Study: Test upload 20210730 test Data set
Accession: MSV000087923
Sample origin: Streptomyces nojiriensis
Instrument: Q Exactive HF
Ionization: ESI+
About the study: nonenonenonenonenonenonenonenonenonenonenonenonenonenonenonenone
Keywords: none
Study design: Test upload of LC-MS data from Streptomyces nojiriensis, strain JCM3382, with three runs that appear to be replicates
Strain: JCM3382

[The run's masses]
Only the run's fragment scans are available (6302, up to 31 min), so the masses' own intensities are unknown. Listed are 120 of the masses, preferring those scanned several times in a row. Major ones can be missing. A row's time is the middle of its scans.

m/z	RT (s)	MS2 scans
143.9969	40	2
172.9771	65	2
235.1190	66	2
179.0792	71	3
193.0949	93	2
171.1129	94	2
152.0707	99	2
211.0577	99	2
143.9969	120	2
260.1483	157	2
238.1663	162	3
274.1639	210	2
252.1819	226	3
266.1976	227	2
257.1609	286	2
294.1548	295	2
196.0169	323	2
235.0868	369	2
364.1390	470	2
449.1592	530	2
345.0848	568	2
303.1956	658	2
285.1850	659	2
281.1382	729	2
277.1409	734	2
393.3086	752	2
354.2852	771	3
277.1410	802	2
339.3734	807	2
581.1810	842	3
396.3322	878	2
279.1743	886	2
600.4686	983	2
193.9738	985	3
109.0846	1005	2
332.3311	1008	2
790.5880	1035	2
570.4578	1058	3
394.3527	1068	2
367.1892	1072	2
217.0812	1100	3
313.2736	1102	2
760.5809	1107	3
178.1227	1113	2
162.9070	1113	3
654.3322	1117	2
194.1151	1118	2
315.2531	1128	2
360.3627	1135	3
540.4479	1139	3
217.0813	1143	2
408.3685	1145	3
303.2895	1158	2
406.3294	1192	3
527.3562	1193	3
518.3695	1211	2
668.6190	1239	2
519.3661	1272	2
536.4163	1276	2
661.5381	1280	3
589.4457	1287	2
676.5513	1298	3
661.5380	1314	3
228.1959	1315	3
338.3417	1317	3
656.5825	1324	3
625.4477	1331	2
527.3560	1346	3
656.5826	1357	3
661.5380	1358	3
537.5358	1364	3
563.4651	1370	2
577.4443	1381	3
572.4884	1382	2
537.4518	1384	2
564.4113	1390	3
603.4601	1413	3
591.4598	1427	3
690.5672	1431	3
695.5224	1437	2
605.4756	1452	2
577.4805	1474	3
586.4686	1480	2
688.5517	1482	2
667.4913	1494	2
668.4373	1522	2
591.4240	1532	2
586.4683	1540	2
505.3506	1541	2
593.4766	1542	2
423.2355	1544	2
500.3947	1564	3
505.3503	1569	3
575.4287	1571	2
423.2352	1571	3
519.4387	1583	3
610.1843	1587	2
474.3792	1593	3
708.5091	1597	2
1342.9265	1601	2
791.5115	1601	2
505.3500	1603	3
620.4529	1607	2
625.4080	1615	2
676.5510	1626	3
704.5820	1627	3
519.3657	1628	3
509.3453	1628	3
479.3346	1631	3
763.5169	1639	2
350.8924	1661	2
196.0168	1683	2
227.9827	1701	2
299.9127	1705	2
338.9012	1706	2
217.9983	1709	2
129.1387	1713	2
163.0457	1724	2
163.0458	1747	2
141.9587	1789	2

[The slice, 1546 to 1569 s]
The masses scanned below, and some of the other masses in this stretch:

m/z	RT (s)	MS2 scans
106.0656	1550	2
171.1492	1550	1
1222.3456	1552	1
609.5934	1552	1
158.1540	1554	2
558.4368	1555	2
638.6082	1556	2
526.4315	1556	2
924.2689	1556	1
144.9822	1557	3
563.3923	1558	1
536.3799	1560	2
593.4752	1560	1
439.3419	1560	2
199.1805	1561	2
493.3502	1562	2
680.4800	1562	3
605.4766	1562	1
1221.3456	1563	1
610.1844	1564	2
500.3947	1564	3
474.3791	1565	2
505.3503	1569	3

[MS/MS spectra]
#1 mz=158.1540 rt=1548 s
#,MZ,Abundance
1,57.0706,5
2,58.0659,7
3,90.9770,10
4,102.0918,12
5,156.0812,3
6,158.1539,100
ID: Ion C9H20NO+, likely [M+H]+ of C9H19NO; structure open.
Peak assignments: 57.0706 = C4H9+; 58.0659 = C3H8N+; 102.0918 = C5H12NO+ (C4H8 lost); 158.1539 = C9H20NO+ (precursor)

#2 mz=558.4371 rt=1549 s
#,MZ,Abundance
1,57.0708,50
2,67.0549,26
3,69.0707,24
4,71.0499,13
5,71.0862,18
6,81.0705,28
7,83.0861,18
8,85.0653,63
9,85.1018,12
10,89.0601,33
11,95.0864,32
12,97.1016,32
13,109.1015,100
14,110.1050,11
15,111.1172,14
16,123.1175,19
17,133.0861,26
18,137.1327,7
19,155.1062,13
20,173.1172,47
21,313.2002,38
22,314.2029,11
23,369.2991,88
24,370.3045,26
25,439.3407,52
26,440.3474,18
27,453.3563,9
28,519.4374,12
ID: Ion C31H60NO7+, likely [M+NH4]+ of C31H56O7; structure open.
Peak assignments: 57.0708 = C4H9+; 67.0549 = C5H7+; 69.0707 = C5H9+; 71.0499 = C4H7O+; 71.0862 = C5H11+; 81.0705 = C6H9+; 83.0861 = C6H11+; 85.0653 = C5H9O+; 85.1018 = C6H13+; 95.0864 = C7H11+; 97.1016 = C7H13+; 109.1015 = C8H13+; 111.1172 = C8H15+; 123.1175 = C9H15+; 137.1327 = C10H17+; 155.1062 = C9H15O2+; 173.1172 = C9H17O3+

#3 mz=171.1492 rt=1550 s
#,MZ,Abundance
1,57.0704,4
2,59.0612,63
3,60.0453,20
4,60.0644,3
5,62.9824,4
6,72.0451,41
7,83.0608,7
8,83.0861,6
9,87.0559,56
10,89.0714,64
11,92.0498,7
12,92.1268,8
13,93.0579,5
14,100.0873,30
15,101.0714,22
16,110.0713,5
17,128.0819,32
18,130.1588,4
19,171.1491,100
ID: Ion C9H19N2O+, likely [M+H]+ of C9H18N2O; structure open.
Peak assignments: 57.0704 = C4H9+; 59.0612 = C2H7N2+; 60.0453 = C2H6NO+; 72.0451 = C3H6NO+ (C6H13N lost); 83.0608 = C4H7N2+ (C5H12O lost); 83.0861 = C6H11+ (C3H8N2O lost); 87.0559 = C3H7N2O+ (C6H12 lost); 89.0714 = C3H9N2O+ (C6H10 lost); 92.0498 = C6H6N+; 101.0714 = C4H9N2O+ (C5H10 lost); 171.1491 = C9H19N2O+ (precursor)

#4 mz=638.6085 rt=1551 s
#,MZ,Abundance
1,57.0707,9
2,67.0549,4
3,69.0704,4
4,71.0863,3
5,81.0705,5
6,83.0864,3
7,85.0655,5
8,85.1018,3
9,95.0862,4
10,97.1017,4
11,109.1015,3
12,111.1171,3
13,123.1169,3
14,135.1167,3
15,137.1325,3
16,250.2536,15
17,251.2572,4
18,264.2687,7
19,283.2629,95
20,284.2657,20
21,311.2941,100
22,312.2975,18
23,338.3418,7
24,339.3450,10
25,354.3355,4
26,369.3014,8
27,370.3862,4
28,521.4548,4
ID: Ion formula C40H80NO4+; adduct and structure open.

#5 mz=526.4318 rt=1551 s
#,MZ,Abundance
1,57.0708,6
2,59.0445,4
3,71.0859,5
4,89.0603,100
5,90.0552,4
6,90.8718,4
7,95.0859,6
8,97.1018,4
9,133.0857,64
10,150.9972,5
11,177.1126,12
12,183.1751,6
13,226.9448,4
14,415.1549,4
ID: Ion C27H60NO8+, likely [M+NH4]+ of C27H56O8; structure open. Class: Organooxygen compounds.
Structure candidates for C27H56O8 [M+NH4]+, most likely first: CCCCCCCCCCCCCOCCOCCOCCOCCOCCOCCOCCO 19%; CCCCCCCCCCCC(C)OCCOCCOCCOCCOCCOCCOCCO (in silico) 10%; none of these 71%
Peak assignments: 57.0708 = C4H9+; 71.0859 = C5H11+; 95.0859 = C7H11+; 97.1018 = C7H13+; 183.1751 = C12H23O+

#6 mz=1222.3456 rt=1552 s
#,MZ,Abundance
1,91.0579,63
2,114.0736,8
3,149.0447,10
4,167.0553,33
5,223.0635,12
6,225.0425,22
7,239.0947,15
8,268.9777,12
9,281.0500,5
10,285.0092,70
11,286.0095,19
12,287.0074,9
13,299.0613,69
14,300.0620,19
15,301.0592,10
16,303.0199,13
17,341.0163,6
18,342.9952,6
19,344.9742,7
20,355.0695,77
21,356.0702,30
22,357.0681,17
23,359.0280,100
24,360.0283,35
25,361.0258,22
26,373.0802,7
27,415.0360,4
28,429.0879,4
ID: Reads as siloxane background ion.

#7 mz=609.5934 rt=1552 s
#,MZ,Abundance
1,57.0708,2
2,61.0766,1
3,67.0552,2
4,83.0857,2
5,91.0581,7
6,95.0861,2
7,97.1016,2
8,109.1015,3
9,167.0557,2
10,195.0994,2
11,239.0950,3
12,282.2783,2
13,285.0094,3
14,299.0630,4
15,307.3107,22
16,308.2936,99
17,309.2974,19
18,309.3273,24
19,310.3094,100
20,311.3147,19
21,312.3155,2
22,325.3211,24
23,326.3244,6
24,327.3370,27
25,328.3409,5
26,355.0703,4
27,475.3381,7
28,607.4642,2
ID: Ion formula probably C38H77N2O3+. The call may need more than this one scan.

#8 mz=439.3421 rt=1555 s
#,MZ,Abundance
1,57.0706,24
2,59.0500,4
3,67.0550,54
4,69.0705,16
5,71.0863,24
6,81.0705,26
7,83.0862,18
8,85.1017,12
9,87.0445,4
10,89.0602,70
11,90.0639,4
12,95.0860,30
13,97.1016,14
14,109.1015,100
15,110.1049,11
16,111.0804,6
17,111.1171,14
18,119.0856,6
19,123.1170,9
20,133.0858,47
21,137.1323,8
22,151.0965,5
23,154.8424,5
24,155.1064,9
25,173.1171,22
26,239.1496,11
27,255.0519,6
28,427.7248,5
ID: Small ions: 173.1171 C9H17O3+, 151.0965 C6H15O4+, 133.0858 C6H13O3+, 123.1170 C9H15+, 119.0856 C9H11+, 111.1171 C8H15+, 111.0804 C7H11O+, 109.1015 C8H13+, 97.1016 C7H13+, 95.0860 C7H11+, 89.0602 C4H9O2+, 85.1017 C6H13+, 81.0705 C6H9+, 69.0705 C5H9+. Commonly read as 133.0858 (polyethylene glycol unit), 89.0602 (polyethylene glycol unit), though other structures fit.

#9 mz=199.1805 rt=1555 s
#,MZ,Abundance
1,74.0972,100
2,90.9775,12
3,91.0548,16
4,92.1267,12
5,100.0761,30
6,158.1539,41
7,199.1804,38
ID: Ion formula C11H23N2O+; adduct and structure open. Class: Organic carbonic acids and derivatives.
Peak assignments: 74.0972 = C4H12N+; 91.0548 = C7H7+; 100.0761 = C5H10NO+ (C6H13N lost); 158.1539 = C9H20NO+ (C2H3N lost); 199.1804 = C11H23N2O+ (precursor)

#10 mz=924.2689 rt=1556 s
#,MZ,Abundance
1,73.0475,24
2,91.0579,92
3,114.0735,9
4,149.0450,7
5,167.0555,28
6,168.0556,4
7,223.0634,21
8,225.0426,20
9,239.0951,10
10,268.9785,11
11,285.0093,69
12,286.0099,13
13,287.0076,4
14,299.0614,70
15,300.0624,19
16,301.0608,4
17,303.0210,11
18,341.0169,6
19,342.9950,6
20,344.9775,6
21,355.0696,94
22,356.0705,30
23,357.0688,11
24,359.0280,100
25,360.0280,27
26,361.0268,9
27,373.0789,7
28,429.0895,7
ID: Reads as siloxane background ion.

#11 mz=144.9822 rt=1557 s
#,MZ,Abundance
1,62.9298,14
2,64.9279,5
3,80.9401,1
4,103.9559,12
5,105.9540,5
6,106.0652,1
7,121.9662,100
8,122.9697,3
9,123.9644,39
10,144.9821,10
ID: Reads as inorganic or metal-containing ion.

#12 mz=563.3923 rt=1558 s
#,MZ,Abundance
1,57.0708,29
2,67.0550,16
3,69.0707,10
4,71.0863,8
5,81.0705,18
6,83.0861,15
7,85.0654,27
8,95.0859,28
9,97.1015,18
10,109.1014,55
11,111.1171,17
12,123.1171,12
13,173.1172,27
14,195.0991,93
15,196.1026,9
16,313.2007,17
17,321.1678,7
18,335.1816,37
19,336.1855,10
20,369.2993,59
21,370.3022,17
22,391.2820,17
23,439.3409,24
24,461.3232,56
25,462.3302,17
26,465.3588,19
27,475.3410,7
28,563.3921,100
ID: Comes out with scan 2, and the two masses fit one molecule, C31H56O7, as [M+NH4]+ there and [M+Na]+ here. That would make the ion C31H56NaO7+.
Peak assignments: 57.0708 = C4H9+; 67.0550 = C5H7+; 69.0707 = C5H9+; 71.0863 = C5H11+; 81.0705 = C6H9+; 83.0861 = C6H11+; 85.0654 = C5H9O+; 95.0859 = C7H11+; 97.1015 = C7H13+; 109.1014 = C8H13+; 111.1171 = C8H15+; 123.1171 = C9H15+; 173.1172 = C9H17O3+; 195.0991 = C9H16NaO3+; 313.2007 = C17H29O5+; 321.1678 = C16H26NaO5+; 369.2993 = C20H42NaO4+; 391.2820 = C22H40NaO4+; 439.3409 = C24H48NaO5+; 465.3588 = C28H49O5+ (C3H7NaO2 lost); 475.3410 = C27H48NaO5+ (C4H8O2 lost); 563.3921 = C31H56NaO7+ (precursor)

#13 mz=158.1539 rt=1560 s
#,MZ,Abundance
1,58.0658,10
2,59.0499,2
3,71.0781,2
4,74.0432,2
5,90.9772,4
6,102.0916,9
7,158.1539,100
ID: Ion C9H20NO+, likely [M+H]+ of C9H19NO; structure open.
Structure candidates for C9H19NO [M+H]+, most likely first: 2,2,6,6-Tetramethyl-4-piperidinol, CC1(C)CC(O)CC(C)(C)N1 14%; none of these 86%
Peak assignments: 58.0658 = C3H8N+; 59.0499 = C3H7O+ (C6H13N lost); 102.0916 = C5H12NO+ (C4H8 lost); 158.1539 = C9H20NO+ (precursor)

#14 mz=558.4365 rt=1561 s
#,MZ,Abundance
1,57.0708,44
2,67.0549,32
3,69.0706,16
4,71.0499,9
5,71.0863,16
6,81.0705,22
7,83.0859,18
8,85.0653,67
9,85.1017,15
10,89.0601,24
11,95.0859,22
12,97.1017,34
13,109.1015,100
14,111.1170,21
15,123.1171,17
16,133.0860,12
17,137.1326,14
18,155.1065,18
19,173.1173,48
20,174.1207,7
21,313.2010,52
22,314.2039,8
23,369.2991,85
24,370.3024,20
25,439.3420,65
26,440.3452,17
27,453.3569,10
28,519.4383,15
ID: Ion C31H60NO7+, likely [M+NH4]+ of C31H56O7; structure open.
Peak assignments: 57.0708 = C4H9+; 67.0549 = C5H7+; 69.0706 = C5H9+; 71.0499 = C4H7O+; 71.0863 = C5H11+; 81.0705 = C6H9+; 83.0859 = C6H11+; 85.0653 = C5H9O+; 85.1017 = C6H13+; 95.0859 = C7H11+; 97.1017 = C7H13+; 109.1015 = C8H13+; 111.1170 = C8H15+; 123.1171 = C9H15+; 137.1326 = C10H17+; 155.1065 = C9H15O2+; 173.1173 = C9H17O3+; 313.2010 = C17H29O5+; 439.3420 = C26H47O5+

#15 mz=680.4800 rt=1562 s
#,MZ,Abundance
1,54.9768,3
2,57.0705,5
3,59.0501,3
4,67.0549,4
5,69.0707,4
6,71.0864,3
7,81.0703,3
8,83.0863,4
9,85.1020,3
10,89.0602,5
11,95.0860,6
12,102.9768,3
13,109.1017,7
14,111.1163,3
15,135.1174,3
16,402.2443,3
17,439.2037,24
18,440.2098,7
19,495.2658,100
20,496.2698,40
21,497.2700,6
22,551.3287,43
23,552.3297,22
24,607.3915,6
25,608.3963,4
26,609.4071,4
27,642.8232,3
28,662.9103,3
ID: [M+NH4]+ of C42H63O4P; a weak lead is Tris(2,4-di-tert-butylphenyl)phosphate, CC(C)(C)c1ccc(OP(=O)(Oc2ccc(C(C)(C)C)cc2C(C)(C)C)Oc2ccc(C(C)(C)C)cc2C(C)(C)C)c(C(C)(C)C)c1 or something close to it.
Structure candidates for C42H63O4P [M+NH4]+, most likely first: Tris(2,4-di-tert-butylphenyl)phosphate, CC(C)(C)c1ccc(OP(=O)(Oc2ccc(C(C)(C)C)cc2C(C)(C)C)Oc2ccc(C(C)(C)C)cc2C(C)(C)C)c(C(C)(C)C)c1 7%; tris(3,5-ditert-butylphenyl) phosphate, CC(C)(C)c1cc(OP(=O)(Oc2cc(C(C)(C)C)cc(C(C)(C)C)c2)Oc2cc(C(C)(C)C)cc(C(C)(C)C)c2)cc(C(C)(C)C)c1 3%; none of these 90%
Peak assignments: 57.0705 = C4H9+; 69.0707 = C5H9+; 95.0860 = C7H11+; 109.1017 = C8H13+; 439.2037 = C26H32O4P+; 495.2658 = C30H40O4P+; 551.3287 = C34H48O4P+; 607.3915 = C38H56O4P+ (C4H11N lost)

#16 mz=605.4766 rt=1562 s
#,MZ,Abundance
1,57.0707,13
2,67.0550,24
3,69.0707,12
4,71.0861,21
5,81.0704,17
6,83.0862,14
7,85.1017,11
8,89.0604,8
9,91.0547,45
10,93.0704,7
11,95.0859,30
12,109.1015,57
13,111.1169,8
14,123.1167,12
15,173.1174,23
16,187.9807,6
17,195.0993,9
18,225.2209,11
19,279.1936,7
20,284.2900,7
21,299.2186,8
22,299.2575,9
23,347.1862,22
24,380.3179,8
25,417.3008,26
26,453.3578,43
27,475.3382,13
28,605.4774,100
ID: Small ions: 173.1174 C9H17O3+, 123.1167 C9H15+, 111.1169 C8H15+, 109.1015 C8H13+, 95.0859 C7H11+, 93.0704 C7H9+, 91.0547 C7H7+, 85.1017 C6H13+, 83.0862 C6H11+, 81.0704 C6H9+, 71.0861 C5H11+. Commonly read as 91.0547 (benzyl or tropylium), though other structures fit. Tentative formulas, best first: C37H65O6+ 0.20.

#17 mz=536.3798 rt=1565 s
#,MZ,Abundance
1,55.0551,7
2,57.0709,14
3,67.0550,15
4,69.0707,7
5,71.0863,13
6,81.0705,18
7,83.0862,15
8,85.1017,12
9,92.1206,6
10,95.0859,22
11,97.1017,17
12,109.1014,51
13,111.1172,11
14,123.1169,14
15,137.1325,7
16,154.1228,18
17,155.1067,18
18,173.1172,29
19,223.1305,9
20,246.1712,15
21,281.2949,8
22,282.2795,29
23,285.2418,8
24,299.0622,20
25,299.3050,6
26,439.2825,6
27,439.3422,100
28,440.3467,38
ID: Small ions: 173.1172 C9H17O3+, 155.1067 C9H15O2+, 154.1228 C9H16NO+, 137.1325 C10H17+, 123.1169 C9H15+, 111.1172 C8H15+, 109.1014 C8H13+, 97.1017 C7H13+, 95.0859 C7H11+, 85.1017 C6H13+, 83.0862 C6H11+.

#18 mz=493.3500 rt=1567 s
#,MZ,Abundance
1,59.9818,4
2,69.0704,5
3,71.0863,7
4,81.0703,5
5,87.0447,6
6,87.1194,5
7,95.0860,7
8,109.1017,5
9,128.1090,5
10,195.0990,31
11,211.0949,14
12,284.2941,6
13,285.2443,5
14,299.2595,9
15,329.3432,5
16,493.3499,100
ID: Ion formula probably C27H50NaO6+.
Peak assignments: 69.0704 = C5H9+; 71.0863 = C5H11+; 81.0703 = C6H9+; 87.0447 = C4H7O2+; 95.0860 = C7H11+; 109.1017 = C8H13+; 195.0990 = C9H16NaO3+; 211.0949 = C9H16NaO4+; 299.2595 = C18H35O3+; 493.3499 = C27H50NaO6+ (precursor)

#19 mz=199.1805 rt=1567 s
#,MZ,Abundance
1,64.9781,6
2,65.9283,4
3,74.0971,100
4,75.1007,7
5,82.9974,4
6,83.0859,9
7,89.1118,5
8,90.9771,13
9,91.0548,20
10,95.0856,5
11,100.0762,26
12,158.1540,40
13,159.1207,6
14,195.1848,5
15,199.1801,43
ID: Ion formula C11H23N2O+; adduct and structure open. Class: Organic carbonic acids and derivatives.
Peak assignments: 74.0971 = C4H12N+; 83.0859 = C6H11+; 91.0548 = C7H7+; 95.0856 = C7H11+; 100.0762 = C5H10NO+ (C6H13N lost); 158.1540 = C9H20NO+ (C2H3N lost); 199.1801 = C11H23N2O+ (precursor)

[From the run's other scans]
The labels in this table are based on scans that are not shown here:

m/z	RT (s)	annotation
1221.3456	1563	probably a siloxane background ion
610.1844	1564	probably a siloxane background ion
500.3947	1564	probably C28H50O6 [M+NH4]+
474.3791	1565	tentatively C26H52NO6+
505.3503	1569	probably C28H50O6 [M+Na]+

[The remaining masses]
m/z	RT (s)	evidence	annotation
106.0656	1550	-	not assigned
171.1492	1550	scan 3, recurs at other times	probably C9H18N2O [M+H]+ (perhaps background, or a peak's tail)
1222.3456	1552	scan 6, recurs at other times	probably a siloxane background ion (perhaps background, or a peak's tail)
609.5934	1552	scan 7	tentatively C38H77N2O3+
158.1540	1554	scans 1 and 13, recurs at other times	probably C9H19NO [M+H]+ (perhaps background, or a peak's tail)
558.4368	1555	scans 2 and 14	probably C31H56O7 [M+NH4]+
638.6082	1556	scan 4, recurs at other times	probably C40H80NO4+ (perhaps background, or a peak's tail)
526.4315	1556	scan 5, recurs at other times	probably C27H56O8 [M+NH4]+ (perhaps background, or a peak's tail)
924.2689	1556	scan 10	probably a siloxane background ion
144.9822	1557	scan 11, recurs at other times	probably an inorganic or metal-containing ion (perhaps background, or a peak's tail)
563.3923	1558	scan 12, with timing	probably [M+Na]+ of the molecule that gives 558.4368 (C31H56O7)
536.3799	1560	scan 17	not assigned
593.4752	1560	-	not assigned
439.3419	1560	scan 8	not assigned
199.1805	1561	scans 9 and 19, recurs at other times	C11H23N2O+ (perhaps background, or a peak's tail)
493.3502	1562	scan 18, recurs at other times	tentatively C27H50NaO6+ (perhaps background, or a peak's tail)
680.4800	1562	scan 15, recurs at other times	tentatively Tris(2,4-di-tert-butylphenyl)phosphate or an isomer, C42H63O4P [M+NH4]+, usually a lab contaminant (perhaps background, or a peak's tail)
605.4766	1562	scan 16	not assigned

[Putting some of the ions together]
- At 1555 s, 2 masses probably come from one molecule, C31H56O7: 558.4368 [M+NH4]+ and 563.3923 [M+Na]+.